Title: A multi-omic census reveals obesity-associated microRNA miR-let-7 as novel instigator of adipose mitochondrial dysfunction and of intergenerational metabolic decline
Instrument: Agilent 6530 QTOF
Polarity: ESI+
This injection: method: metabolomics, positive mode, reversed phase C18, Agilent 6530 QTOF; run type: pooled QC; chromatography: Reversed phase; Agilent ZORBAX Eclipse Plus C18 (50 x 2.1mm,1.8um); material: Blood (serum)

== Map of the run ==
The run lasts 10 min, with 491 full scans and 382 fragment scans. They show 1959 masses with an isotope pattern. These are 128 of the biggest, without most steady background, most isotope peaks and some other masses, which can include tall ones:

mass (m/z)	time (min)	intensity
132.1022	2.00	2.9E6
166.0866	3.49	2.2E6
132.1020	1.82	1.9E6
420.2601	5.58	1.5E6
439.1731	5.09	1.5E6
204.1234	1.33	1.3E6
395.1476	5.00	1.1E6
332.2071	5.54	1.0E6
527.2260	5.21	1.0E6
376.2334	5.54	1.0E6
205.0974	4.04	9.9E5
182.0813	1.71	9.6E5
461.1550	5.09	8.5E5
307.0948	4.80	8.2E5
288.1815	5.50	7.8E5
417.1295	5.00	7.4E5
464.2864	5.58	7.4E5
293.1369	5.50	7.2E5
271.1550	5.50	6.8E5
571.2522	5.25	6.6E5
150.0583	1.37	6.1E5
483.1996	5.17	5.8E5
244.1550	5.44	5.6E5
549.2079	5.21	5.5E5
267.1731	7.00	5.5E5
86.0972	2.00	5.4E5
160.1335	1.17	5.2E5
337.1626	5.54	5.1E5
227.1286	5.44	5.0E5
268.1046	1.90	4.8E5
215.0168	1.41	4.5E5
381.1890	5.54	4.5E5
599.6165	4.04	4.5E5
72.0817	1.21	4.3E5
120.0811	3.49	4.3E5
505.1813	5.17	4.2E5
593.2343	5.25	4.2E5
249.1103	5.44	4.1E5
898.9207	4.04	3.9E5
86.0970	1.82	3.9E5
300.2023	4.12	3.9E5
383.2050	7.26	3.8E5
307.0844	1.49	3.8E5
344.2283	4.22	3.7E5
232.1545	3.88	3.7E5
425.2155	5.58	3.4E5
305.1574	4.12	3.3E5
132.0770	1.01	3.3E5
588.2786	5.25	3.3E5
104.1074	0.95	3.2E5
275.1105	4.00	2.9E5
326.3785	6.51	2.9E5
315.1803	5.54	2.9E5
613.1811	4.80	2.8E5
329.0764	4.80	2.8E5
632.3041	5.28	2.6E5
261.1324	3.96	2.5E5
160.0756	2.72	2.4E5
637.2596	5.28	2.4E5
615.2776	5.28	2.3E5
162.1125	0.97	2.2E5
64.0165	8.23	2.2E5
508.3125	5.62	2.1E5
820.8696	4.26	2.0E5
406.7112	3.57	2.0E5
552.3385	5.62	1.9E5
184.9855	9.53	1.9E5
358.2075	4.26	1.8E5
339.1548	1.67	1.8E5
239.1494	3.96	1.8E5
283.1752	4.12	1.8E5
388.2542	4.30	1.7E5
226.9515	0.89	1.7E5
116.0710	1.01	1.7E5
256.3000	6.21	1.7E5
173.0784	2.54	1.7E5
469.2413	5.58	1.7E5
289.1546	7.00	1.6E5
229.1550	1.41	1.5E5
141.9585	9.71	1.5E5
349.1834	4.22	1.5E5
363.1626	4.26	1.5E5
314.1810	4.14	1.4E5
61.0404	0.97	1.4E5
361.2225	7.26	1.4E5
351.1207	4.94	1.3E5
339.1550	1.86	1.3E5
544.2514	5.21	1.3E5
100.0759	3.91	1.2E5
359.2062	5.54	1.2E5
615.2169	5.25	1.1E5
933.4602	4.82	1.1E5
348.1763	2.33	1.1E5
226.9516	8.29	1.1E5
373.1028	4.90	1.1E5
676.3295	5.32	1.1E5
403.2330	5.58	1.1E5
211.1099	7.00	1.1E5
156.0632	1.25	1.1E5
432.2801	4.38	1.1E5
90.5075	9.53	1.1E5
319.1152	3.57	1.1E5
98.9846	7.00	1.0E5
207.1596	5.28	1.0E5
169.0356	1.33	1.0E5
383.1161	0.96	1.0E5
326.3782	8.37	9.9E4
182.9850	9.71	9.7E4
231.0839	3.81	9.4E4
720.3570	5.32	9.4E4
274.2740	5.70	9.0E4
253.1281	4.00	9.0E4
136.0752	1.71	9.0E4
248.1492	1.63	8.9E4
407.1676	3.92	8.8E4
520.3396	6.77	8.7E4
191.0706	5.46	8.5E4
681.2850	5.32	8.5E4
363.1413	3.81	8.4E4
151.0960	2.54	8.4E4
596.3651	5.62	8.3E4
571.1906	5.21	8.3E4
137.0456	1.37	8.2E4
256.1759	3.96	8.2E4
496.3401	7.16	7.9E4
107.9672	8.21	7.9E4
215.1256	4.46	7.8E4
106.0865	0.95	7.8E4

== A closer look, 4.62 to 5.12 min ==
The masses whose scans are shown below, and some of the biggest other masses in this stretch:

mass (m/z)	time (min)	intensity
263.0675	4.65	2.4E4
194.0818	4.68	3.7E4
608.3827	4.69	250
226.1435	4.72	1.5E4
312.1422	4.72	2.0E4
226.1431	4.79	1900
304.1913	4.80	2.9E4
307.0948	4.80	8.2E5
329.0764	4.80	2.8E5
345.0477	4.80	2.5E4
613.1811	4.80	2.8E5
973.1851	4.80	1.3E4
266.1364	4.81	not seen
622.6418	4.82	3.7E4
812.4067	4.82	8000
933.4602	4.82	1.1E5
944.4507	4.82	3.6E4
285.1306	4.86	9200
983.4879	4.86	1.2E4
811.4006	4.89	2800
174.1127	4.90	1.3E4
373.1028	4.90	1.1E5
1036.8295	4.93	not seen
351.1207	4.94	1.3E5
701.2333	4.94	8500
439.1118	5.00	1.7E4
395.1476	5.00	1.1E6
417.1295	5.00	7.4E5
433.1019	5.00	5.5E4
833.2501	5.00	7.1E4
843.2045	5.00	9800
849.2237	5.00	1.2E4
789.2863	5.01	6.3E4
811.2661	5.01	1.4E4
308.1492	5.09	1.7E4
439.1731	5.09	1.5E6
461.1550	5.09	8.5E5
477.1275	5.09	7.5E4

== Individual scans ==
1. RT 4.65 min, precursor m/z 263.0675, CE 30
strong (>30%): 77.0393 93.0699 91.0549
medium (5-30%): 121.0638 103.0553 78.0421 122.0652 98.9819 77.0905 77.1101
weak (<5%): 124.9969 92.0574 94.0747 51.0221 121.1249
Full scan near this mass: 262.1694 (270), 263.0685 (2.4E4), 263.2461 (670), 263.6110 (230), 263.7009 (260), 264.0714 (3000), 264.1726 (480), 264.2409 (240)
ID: Low-mass fragments fit 93.0699 C7H9+, 91.0549 C7H7+, 77.0393 C6H5+. Often a marker: 91.0549 (benzyl or tropylium); isomers are possible.

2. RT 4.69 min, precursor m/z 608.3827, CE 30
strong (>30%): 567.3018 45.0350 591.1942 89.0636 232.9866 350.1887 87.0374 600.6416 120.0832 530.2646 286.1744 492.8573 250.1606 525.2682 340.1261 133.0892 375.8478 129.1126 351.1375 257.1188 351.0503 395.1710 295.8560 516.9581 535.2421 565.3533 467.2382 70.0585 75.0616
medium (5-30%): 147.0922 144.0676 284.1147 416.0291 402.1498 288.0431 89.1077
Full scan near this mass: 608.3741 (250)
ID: Low-mass fragments fit 147.0922 C9H11N2+, 89.1077 C4H13N2+.

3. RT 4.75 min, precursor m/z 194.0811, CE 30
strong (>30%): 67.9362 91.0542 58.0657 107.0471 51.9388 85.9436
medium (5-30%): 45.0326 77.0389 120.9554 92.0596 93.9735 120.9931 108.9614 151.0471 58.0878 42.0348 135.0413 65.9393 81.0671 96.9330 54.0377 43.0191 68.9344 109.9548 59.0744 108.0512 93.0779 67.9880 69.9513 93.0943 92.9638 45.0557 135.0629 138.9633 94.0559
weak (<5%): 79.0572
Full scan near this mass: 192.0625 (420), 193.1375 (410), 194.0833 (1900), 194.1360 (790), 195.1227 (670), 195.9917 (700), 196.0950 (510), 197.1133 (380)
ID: Best ion formula, uncertain: C10H12NO3+. Much of the strong signal is not assigned to this ion.

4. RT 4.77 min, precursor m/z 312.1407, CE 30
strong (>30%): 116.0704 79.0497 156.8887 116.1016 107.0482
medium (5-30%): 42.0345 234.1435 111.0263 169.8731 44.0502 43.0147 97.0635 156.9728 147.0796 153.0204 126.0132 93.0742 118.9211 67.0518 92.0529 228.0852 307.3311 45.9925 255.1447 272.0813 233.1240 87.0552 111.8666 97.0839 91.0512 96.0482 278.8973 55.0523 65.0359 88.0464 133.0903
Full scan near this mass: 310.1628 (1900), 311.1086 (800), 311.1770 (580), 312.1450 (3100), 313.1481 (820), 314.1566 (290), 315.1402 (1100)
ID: Low-mass fragments fit 116.0704 C5H10NO2+, 87.0552 C3H7N2O+, 44.0502 C2H6N+, 42.0345 C2H4N+.

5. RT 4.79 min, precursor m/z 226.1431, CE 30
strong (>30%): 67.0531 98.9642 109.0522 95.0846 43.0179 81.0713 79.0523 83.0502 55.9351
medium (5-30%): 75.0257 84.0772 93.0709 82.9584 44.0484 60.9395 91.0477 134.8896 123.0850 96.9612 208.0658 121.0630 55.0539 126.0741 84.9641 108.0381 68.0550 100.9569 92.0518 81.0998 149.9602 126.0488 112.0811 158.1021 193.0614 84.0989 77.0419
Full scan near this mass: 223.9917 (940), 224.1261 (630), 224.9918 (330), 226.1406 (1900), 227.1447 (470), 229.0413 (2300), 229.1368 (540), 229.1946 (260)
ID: Best ion formula, uncertain: C12H20NO3+. A better scan would help confirm this. Much of the strong signal is not assigned to this ion.

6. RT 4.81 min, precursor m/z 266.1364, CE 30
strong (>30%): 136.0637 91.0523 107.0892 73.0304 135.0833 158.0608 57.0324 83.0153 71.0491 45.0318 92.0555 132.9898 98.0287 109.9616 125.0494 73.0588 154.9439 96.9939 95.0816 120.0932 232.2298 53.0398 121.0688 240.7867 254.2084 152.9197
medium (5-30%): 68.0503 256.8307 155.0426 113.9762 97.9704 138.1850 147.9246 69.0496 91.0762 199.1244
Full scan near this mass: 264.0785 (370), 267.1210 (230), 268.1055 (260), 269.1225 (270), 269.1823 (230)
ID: Low-mass fragments fit 91.0762 C4H11O2+, 68.0503 C4H6N+.

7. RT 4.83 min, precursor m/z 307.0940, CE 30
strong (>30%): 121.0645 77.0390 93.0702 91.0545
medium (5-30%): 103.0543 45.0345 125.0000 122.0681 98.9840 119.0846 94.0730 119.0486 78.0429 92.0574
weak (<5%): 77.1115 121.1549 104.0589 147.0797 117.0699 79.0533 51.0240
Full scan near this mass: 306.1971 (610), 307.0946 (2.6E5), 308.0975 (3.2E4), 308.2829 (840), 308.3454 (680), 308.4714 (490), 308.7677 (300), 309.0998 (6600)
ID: Low-mass fragments fit 103.0543 C8H7+, 93.0702 C7H9+, 91.0545 C7H7+, 77.0390 C6H5+. Often a marker: 91.0545 (benzyl or tropylium); isomers are possible.

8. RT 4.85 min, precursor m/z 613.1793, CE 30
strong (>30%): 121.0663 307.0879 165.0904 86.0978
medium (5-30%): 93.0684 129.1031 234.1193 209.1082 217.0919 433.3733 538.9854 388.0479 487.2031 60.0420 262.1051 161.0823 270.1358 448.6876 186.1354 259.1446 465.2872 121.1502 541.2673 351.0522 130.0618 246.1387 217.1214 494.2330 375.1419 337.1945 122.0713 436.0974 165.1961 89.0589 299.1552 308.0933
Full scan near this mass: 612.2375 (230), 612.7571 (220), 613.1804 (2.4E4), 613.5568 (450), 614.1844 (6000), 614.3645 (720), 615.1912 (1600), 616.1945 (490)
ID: Low-mass fragments fit 129.1031 C6H13N2O+.

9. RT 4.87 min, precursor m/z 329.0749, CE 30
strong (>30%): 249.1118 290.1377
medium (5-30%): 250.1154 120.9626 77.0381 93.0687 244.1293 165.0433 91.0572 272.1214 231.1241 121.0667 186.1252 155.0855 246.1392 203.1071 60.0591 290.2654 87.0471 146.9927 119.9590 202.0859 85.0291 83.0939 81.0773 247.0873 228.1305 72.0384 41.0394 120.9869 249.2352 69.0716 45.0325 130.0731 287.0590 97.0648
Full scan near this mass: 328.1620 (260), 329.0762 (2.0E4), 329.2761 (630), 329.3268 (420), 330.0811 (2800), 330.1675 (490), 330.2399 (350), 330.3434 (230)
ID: Low-mass fragments fit 85.0291 C4H5O2+, 77.0381 C6H5+, 41.0394 C3H5+.

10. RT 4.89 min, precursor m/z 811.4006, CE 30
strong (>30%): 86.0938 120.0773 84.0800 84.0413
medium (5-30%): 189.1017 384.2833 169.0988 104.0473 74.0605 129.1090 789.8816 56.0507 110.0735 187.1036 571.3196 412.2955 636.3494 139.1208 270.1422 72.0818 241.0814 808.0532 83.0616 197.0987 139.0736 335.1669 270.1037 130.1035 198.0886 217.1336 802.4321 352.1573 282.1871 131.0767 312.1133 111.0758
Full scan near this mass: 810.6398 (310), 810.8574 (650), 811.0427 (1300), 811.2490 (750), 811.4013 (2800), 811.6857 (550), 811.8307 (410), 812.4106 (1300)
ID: Low-mass fragments fit 84.0800 C5H10N+, 74.0605 C3H8NO+, 72.0818 C4H10N+. Often a marker: 84.0800 (lysine or pipecolate immonium); isomers are possible. The spectrum may be mixed.

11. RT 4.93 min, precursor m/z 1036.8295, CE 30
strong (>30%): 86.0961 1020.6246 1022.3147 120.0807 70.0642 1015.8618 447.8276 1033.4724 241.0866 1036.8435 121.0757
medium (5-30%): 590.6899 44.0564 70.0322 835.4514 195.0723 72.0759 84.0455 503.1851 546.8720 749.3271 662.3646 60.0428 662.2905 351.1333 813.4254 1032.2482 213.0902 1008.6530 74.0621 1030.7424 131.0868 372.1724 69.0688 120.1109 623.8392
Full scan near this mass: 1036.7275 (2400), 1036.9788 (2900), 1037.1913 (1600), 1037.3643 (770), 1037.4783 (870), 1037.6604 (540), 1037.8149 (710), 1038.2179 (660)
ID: Low-mass fragments fit 121.0757 C7H9N2+, 120.0807 C8H10N+, 86.0961 C5H12N+. Often a marker: 120.0807 (phenylalanine immonium), 86.0961 (leucine or isoleucine immonium); isomers are possible.

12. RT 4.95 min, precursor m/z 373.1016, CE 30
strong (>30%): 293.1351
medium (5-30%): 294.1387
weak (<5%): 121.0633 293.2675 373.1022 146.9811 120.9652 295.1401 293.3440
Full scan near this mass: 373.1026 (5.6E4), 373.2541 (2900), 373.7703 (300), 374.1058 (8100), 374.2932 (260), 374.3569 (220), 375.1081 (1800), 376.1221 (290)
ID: C14H23NaO8P+; most likely C14H23O8P as [M+Na]+. No structure assigned. Class: Phenol ethers. Another ion of the same compound would help confirm this.

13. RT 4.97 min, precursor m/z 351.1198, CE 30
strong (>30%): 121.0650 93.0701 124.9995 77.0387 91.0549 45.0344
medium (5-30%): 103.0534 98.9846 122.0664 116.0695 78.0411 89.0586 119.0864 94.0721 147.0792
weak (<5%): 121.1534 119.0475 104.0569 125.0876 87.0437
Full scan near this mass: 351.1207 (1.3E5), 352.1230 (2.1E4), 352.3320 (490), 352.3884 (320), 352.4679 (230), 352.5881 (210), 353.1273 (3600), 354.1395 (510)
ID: C14H24O8P+; most likely C14H23O8P as [M+H]+. No structure assigned. Class: Phenol ethers.
Chance of each structure for C14H23O8P [M+H]+: O=P(O)(O)OCCOCCOCCOCCOc1ccccc1 (in silico), p=21% | something else, p=79%

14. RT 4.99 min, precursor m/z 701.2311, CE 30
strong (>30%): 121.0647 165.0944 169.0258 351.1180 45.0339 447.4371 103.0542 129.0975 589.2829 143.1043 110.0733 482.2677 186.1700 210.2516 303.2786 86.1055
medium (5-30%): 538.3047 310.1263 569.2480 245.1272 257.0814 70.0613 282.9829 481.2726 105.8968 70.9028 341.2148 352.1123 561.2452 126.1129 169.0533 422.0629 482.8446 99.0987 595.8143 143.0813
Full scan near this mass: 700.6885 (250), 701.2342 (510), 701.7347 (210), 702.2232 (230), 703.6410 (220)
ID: Appears at about the same time as scan 13, and the two masses fit one molecule, C14H23O8P, as [M+H]+ there and [2M+H]+ here. The ion is then C28H47O16P2+.

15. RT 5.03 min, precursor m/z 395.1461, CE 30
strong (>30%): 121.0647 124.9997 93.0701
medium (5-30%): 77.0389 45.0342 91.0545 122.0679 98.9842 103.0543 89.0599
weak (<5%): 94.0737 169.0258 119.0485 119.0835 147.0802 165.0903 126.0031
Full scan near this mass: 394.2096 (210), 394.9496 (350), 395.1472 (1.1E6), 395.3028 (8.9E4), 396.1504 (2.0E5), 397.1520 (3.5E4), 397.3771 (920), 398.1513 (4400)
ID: Low-mass fragments fit 103.0543 C8H7+, 93.0701 C7H9+, 91.0545 C7H7+, 77.0389 C6H5+, 45.0342 C2H5O+.

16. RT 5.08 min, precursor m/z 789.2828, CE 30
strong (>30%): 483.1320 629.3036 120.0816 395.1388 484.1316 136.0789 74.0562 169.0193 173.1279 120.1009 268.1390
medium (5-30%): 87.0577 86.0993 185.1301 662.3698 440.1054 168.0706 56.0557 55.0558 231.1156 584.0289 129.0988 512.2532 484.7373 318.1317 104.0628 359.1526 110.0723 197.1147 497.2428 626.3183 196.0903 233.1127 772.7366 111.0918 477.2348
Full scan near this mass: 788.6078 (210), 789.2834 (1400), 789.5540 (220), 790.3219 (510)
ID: Low-mass fragments fit 120.0816 C8H10N+, 111.0918 C6H11N2+. Often a marker: 120.0816 (phenylalanine immonium); isomers are possible.

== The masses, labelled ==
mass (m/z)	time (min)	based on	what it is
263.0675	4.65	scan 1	unknown
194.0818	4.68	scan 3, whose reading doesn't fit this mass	unknown
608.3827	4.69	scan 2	unknown
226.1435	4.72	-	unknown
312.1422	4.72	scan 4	unknown
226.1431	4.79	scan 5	tentatively C12H20NO3+ (the spectrum may be mixed)
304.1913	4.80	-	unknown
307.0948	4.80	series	likely a PEG-type polymer or detergent, one of a series with steps of C2H4O
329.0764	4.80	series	likely a PEG-type polymer or detergent, one of a series with steps of C2H4O
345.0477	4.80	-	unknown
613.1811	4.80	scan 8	unknown
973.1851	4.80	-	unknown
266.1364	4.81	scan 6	unknown
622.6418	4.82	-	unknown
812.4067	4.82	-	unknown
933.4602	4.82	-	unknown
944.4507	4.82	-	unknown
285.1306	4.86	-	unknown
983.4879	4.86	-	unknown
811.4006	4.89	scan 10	unknown
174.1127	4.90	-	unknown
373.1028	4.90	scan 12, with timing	probably [M+Na]+ of the molecule that gives 351.1207 (C14H23O8P), in a PEG-type series, so probably a contaminant
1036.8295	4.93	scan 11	unknown
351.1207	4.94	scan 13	probably C14H23O8P [M+H]+, in a PEG-type series, so probably a contaminant
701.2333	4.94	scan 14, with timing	probably [2M+H]+ of the molecule that gives 351.1207 (C14H23O8P), in a PEG-type series, so probably a contaminant
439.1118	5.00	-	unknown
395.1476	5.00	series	likely a PEG-type polymer or detergent, one of a series with steps of C2H4O
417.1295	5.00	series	likely a PEG-type polymer or detergent, one of a series with steps of C2H4O
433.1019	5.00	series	likely a PEG-type polymer or detergent, one of a series with steps of C2H4O
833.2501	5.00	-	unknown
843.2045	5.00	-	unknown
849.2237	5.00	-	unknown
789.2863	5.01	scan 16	unknown
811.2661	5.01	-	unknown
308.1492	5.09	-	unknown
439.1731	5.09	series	likely a PEG-type polymer or detergent, one of a series with steps of C2H4O
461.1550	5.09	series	likely a PEG-type polymer or detergent, one of a series with steps of C2H4O
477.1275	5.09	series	likely a PEG-type polymer or detergent, one of a series with steps of C2H4O

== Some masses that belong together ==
- At 4.94 min, 3 masses probably come from one molecule, C14H23O8P, in a PEG-type series, so probably a contaminant: 351.1207 [M+H]+, 373.1028 [M+Na]+ and 701.2333 [2M+H]+.